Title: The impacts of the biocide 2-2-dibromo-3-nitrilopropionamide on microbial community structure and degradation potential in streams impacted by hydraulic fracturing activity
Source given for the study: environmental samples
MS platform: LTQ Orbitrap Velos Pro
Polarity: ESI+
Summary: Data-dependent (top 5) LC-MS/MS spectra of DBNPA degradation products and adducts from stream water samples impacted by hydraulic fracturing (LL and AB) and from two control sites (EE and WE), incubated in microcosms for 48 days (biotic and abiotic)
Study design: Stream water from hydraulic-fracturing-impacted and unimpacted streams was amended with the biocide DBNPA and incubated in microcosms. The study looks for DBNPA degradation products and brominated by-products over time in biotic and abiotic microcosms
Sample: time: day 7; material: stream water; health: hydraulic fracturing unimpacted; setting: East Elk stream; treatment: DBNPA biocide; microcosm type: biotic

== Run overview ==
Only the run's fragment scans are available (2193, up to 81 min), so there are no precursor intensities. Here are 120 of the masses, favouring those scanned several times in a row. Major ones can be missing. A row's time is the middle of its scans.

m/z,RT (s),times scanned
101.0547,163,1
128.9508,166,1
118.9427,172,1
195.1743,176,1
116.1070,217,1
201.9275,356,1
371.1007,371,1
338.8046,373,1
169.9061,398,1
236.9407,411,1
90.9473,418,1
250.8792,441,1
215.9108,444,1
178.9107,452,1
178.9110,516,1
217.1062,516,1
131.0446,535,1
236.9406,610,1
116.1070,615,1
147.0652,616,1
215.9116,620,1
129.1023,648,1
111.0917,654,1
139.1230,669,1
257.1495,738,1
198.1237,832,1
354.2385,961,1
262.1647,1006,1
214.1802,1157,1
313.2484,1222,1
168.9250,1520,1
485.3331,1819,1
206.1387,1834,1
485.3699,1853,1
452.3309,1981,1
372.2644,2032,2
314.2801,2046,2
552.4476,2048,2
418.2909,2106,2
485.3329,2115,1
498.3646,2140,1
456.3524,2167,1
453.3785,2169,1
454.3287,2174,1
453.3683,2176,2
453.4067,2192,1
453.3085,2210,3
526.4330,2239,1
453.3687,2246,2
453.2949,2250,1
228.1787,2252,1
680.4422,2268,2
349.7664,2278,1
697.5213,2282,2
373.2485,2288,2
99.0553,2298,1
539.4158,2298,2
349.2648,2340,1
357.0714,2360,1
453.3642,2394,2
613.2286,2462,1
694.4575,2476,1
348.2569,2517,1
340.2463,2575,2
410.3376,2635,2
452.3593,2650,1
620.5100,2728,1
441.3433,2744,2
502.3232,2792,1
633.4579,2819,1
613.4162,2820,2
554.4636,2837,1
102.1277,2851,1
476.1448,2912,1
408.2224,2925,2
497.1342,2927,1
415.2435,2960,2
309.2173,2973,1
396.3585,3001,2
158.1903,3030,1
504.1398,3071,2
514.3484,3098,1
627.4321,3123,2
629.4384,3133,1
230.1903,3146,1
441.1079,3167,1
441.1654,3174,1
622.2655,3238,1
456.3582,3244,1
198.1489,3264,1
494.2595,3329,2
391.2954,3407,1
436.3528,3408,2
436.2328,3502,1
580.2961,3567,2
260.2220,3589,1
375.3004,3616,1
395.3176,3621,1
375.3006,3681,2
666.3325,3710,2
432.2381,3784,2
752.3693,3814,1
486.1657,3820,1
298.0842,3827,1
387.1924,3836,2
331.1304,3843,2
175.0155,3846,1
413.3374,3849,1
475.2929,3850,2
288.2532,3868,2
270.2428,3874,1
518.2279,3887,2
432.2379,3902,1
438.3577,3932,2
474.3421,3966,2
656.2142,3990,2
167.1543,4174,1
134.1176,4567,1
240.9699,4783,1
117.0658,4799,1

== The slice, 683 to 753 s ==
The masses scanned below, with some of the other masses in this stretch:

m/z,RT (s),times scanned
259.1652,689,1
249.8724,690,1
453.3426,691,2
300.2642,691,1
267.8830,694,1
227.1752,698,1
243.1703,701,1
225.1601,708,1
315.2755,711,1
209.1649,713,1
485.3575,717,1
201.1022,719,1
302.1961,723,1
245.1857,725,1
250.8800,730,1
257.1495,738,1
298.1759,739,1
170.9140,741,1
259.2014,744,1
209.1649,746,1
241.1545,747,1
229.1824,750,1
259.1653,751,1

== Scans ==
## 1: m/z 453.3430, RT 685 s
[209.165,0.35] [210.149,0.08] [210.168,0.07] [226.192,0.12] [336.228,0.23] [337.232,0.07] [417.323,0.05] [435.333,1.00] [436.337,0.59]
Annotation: The ion is C24H45N4O4+. (p = 1.00). Class: Lactams.
Peaks:
- 435.333 C24H43N4O3+ loss of H2O
- 417.323 C24H41N4O2+ loss of 2 H2O
- 336.228 C18H30N3O3+
- 226.192 C12H24N3O+
- 210.149 C12H20NO2+
- 209.165 C12H21N2O+

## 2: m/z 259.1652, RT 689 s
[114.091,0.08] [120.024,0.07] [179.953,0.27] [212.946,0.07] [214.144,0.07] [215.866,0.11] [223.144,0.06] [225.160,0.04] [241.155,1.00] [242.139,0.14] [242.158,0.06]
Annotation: Ion C12H23N2O4+, likely [M+H]+ of C12H22N2O4; structure open. (p = 0.87).
Peaks:
- 242.139 C12H20NO4+ loss of NH3
- 241.155 C12H21N2O3+ loss of H2O
- 223.144 C12H19N2O2+ loss of 2 H2O
- 214.144 C11H20NO3+ loss of CH3NO
- 114.091 C6H12NO+

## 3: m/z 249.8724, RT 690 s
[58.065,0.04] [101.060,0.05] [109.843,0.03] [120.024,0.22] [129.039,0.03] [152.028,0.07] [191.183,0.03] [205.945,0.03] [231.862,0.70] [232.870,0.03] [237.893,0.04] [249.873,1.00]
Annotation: Reads as inorganic or metal-containing ion. A better scan would help confirm this. (p = 0.77)

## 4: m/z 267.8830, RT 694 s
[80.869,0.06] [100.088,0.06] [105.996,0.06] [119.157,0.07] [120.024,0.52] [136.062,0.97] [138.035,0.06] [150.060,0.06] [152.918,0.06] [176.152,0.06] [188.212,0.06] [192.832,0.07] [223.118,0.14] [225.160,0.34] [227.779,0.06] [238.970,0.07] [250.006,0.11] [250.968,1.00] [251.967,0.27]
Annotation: Reads as inorganic or metal-containing ion. (p = 0.80)

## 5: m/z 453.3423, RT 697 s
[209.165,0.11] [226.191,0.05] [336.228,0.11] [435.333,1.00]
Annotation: [M+H]+ of C24H44N4O4; best candidate, uncertain: O=C1CCCCC(=O)NCCCCCCNC(=O)CCCCC(=O)NCCCCCCN1. (p = 0.64). Class: Lactams.
Ranked candidates for C24H44N4O4 [M+H]+:
- O=C1CCCCC(=O)NCCCCCCNC(=O)CCCCC(=O)NCCCCCCN1 (0.64)
- O=C1CCCCCNC(=O)CCCCCNC(=O)CCCCCNC(=O)CCCCCN1 (0.08)
- other (0.28)
Peaks:
- 435.333 C24H43N4O3+ loss of H2O
- 336.228 C18H30N3O3+
- 226.191 C12H24N3O+
- 209.165 C12H21N2O+

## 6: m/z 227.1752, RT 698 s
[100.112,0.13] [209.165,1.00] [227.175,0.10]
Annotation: Ion C12H23N2O2+, likely [M+H]+ of C12H22N2O2; structure open. (p = 0.80).
Peaks:
- 227.175 precursor
- 209.165 C12H21N2O+ loss of H2O
- 100.112 C6H14N+

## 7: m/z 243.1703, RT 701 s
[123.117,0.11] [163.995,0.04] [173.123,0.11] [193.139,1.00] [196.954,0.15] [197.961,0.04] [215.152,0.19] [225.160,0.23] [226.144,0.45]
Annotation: Ion C12H23N2O3+, likely [M+H]+ of C12H22N2O3; structure open. Much of the strong signal is not assigned to this ion.

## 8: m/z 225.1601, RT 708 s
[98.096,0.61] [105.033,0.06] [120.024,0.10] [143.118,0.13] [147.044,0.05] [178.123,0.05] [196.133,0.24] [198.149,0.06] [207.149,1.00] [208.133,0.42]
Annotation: The ion is C12H21N2O2+. (p = 0.99).
Peaks:
- 208.133 C12H18NO2+ loss of NH3
- 207.149 C12H19N2O+ loss of H2O
- 198.149 C11H20NO2+ loss of HCN
- 196.133 C11H18NO2+ loss of CH3N
- 178.123 C11H16NO+ loss of CH5NO
- 143.118 C7H15N2O+ loss of C5H6O
- 105.033 C7H5O+
- 98.096 C6H12N+

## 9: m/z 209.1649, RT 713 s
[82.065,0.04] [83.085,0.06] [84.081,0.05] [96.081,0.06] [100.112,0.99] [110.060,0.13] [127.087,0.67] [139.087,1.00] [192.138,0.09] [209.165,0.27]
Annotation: Ion C12H21N2O+, likely [M+H]+ of C12H20N2O; structure open. (p = 0.92).
Peaks:
- 209.165 precursor
- 192.138 C12H18NO+ loss of NH3
- 139.087 C7H11N2O+ loss of C5H10
- 127.087 C6H11N2O+ loss of C6H10
- 110.060 C6H8NO+ loss of C6H13N
- 100.112 C6H14N+
- 96.081 C6H10N+
- 84.081 C5H10N+
- 83.085 C6H11+
- 82.065 C5H8N+

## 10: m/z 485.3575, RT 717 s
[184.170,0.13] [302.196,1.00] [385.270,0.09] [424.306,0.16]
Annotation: Ion formula probably C26H49N2O6+. (p = 0.54).
Ranked candidates for C26H48N2O6 [M+H]+:
- CC1(C)CC(OC(=O)CCC(=O)OC2CC(C)(C)N(CCO)C(C)(C)C2)CC(C)(C)N1CCO (0.09)
- CCON1C(C)(C)CC(OC(=O)CCC(=O)OC2CC(C)(C)N(OCC)C(C)(C)C2)CC1(C)C (0.09)
- CC(O)N1C(C)(C)CC(OC(=O)CCC(=O)OC2CC(C)(C)N(C(C)O)C(C)(C)C2)CC1(C)C (0.04)
- CC1(C)CC(O)CC(C)(C)N1CCOC(=O)CCC(=O)OCCN1C(C)(C)CC(O)CC1(C)C (in silico) (0.03)
- other (0.75)
Peaks:
- 424.306 C24H42NO5+ loss of C2H7NO
- 385.270 C20H37N2O5+
- 302.196 C15H28NO5+
- 184.170 C11H22NO+

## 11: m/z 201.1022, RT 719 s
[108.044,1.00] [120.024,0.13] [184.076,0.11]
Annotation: [M+H]+ of C12H12N2O: 4,4`-Oxydianiline, Nc1ccc(Oc2ccc(N)cc2)cc1. (p = 0.94).
Ranked candidates for C12H12N2O [M+H]+:
- 4,4`-Oxydianiline, Nc1ccc(Oc2ccc(N)cc2)cc1 (0.94)
- other (0.06)
Peaks:
- 184.076 C12H10NO+ loss of NH3
- 108.044 C6H6NO+ loss of C6H7N

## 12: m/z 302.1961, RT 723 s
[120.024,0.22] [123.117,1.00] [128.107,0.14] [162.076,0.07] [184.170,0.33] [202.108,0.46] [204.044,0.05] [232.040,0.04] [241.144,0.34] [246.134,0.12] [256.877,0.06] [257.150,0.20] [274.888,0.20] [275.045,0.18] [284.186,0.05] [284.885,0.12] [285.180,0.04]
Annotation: Ion C15H28NO5+, likely [M+H]+ of C15H27NO5; structure open. (p = 0.89). Class: Fatty Acyls.
Ranked candidates for C15H27NO5 [M+H]+:
- CC1(C)CC(OC(=O)CCC(=O)O)CC(C)(C)N1CCO (0.15)
- CC1(C)CC(O)CC(C)(C)N1CCOC(=O)CCC(=O)O (0.08)
- CCON1C(C)(C)CC(OC(=O)CCC(=O)O)CC1(C)C (0.04)
- CC(O)N1C(C)(C)CC(OC(=O)CCC(=O)O)CC1(C)C (0.04)
- other (0.69)
Peaks:
- 284.186 C15H26NO4+ loss of H2O
- 246.134 C11H20NO5+ loss of C4H8
- 241.144 C13H21O4+ loss of C2H7NO
- 202.108 C9H16NO4+
- 184.170 C11H22NO+
- 162.076 C6H12NO4+
- 128.107 C7H14NO+
- 123.117 C9H15+

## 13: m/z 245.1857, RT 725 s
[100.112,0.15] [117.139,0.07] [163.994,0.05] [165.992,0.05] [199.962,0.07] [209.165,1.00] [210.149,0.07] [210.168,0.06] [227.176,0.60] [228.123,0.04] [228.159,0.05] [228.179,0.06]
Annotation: Ion C12H25N2O3+, likely [M+H]+ of C12H24N2O3; structure open. (p = 0.96).
Ranked candidates for C12H24N2O3 [M+H]+:
- 6-(6-aminohexylamino)-6-oxohexanoic acid, NCCCCCCNC(=O)CCCCC(=O)O (in silico) (0.14)
- other (0.86)
Peaks:
- 228.159 C12H22NO3+ loss of NH3
- 227.176 C12H23N2O2+ loss of H2O
- 210.149 C12H20NO2+ loss of H2O + NH3
- 209.165 C12H21N2O+ loss of 2 H2O
- 117.139 C6H17N2+
- 100.112 C6H14N+

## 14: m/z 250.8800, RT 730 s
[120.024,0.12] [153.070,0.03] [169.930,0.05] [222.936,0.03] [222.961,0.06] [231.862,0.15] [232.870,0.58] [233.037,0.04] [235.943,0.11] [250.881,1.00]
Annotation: Reads as inorganic or metal-containing ion. (p = 0.80)

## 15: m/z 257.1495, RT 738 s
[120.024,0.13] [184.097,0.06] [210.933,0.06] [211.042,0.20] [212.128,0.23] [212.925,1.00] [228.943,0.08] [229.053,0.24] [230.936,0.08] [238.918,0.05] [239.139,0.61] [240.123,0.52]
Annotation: Ion C12H21N2O4+, likely [M+H]+ of C12H20N2O4; structure open. Much of the strong signal is not assigned to this ion.

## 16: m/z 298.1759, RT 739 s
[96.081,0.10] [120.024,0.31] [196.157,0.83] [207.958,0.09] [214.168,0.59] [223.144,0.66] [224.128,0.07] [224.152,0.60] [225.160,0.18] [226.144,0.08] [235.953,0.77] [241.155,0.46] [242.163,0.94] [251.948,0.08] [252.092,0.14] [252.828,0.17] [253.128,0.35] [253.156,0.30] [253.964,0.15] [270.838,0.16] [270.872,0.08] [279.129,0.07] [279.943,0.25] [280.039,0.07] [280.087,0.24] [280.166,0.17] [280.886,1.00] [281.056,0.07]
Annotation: Ion formula probably C14H24N3O4+. This ion alone may not settle the call. (p = 0.75).
Peaks:
- 280.166 C14H22N3O3+ loss of H2O
- 253.156 C13H21N2O3+ loss of CH3NO
- 241.155 C12H21N2O3+ loss of C2H3NO
- 226.144 C12H20NO3+ loss of C2H4N2O
- 225.160 C12H21N2O2+ loss of C2H3NO2
- 224.152 C12H20N2O2+•
- 224.128 C12H18NO3+ loss of C2H6N2O
- 223.144 C12H19N2O2+ loss of C2H5NO2
- 96.081 C6H10N+

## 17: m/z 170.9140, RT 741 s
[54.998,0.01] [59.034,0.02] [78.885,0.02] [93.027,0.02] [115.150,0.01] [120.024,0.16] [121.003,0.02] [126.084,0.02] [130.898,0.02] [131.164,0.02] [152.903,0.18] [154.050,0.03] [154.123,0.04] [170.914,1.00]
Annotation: Reads as inorganic or metal-containing ion. A better scan would help confirm this. (p = 0.75)

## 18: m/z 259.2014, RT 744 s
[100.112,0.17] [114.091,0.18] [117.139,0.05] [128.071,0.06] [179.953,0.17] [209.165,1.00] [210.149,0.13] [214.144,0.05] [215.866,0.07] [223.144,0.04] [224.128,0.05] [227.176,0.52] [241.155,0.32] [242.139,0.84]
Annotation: Ion C13H27N2O3+, likely [M+H]+ of C13H26N2O3; structure open. (p = 0.91). Class: Fatty Acyls.
Ranked candidates for C13H26N2O3 [M+H]+:
- methyl 6-(6-aminohexylamino)-6-oxohexanoate, COC(=O)CCCCC(=O)NCCCCCCN (0.47)
- 7-(6-aminohexylamino)-7-oxoheptanoic acid, NCCCCCCNC(=O)CCCCCC(=O)O (0.09)
- other (0.44)
Peaks:
- 227.176 C12H23N2O2+ loss of CH4O
- 214.144 C11H20NO3+ loss of C2H7N
- 210.149 C12H20NO2+
- 209.165 C12H21N2O+
- 128.071 C6H10NO2+
- 117.139 C6H17N2+
- 114.091 C6H12NO+
- 100.112 C6H14N+

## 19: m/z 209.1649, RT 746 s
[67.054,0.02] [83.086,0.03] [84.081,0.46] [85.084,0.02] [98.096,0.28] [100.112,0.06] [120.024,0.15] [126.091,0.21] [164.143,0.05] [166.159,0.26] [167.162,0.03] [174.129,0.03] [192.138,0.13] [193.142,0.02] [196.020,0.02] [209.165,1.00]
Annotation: The ion is C12H21N2O+. (p = 0.99).
Peaks:
- 209.165 precursor
- 192.138 C12H18NO+ loss of NH3
- 174.129 C12H16N+ loss of H2O + NH3
- 166.159 C11H20N+ loss of HNCO
- 164.143 C11H18N+ loss of CH3NO
- 126.091 C7H12NO+ loss of C5H9N
- 100.112 C6H14N+
- 98.096 C6H12N+
- 84.081 C5H10N+
- 83.086 C6H11+
- 67.054 C5H7+

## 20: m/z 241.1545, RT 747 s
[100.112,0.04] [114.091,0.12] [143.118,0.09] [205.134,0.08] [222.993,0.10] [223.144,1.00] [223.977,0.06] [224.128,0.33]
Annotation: The ion is C12H21N2O3+. Possibly formed in the source. (p = 0.92).
Peaks:
- 224.128 C12H18NO3+ loss of NH3
- 223.144 C12H19N2O2+ loss of H2O
- 205.134 C12H17N2O+ loss of 2 H2O
- 143.118 C7H15N2O+ loss of C5H6O2
- 114.091 C6H12NO+
- 100.112 C6H14N+

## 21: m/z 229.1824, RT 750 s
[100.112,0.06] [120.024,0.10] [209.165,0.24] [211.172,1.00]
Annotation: Precursor loses H2O to 211.172. No formula scored well. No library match.

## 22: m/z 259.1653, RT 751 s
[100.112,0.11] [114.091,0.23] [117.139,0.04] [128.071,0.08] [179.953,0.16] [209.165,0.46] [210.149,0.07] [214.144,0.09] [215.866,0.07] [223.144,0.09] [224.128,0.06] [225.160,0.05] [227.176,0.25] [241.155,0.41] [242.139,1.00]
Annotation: Ion C12H23N2O4+, likely [M+H]+ of C12H22N2O4; structure open. (p = 0.87).
Peaks:
- 242.139 C12H20NO4+ loss of NH3
- 241.155 C12H21N2O3+ loss of H2O
- 224.128 C12H18NO3+ loss of H2O + NH3
- 223.144 C12H19N2O2+ loss of 2 H2O
- 214.144 C11H20NO3+ loss of CH3NO
- 128.071 C6H10NO2+
- 117.139 C6H17N2+
- 114.091 C6H12NO+
- 100.112 C6H14N+

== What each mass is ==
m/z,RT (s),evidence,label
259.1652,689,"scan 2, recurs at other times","probably C12H22N2O4 [M+H]+ (perhaps background, or a peak's tail)"
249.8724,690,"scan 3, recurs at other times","probably an inorganic or metal-containing ion (perhaps background, or a peak's tail)"
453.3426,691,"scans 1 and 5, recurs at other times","tentatively O=C1CCCCC(=O)NCCCCCCNC(=O)CCCCC(=O)NCCCCCCN1, C24H44N4O4 [M+H]+, usually a lab contaminant (perhaps background, or a peak's tail)"
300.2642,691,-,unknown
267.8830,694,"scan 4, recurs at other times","probably an inorganic or metal-containing ion (perhaps background, or a peak's tail)"
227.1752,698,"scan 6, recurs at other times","probably C12H22N2O2 [M+H]+ (perhaps background, or a peak's tail)"
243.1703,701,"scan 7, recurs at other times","probably C12H22N2O3 [M+H]+ (the spectrum may be mixed) (perhaps background, or a peak's tail)"
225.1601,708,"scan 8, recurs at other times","C12H21N2O2+ (perhaps background, or a peak's tail)"
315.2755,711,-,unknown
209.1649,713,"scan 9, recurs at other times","probably C12H20N2O [M+H]+ (perhaps background, or a peak's tail)"
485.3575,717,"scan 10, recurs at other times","tentatively C26H49N2O6+ (perhaps background, or a peak's tail)"
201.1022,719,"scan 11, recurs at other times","4,4`-Oxydianiline, C12H12N2O [M+H]+, usually a lab contaminant (perhaps background, or a peak's tail)"
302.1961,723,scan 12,probably C15H27NO5 [M+H]+
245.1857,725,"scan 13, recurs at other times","probably C12H24N2O3 [M+H]+ (perhaps background, or a peak's tail)"
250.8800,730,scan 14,probably an inorganic or metal-containing ion
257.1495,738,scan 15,probably C12H20N2O4 [M+H]+ (the spectrum may be mixed)
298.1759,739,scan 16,tentatively C14H24N3O4+
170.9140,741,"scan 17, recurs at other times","probably an inorganic or metal-containing ion (perhaps background, or a peak's tail)"
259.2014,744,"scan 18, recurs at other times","probably C13H26N2O3 [M+H]+ (perhaps background, or a peak's tail)"
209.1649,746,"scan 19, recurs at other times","C12H21N2O+ (perhaps background, or a peak's tail)"
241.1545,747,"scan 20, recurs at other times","C12H21N2O3+ (perhaps background, or a peak's tail)"
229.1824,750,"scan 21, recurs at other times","unknown (perhaps background, or a peak's tail)"
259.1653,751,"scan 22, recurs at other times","probably C12H22N2O4 [M+H]+ (perhaps background, or a peak's tail)"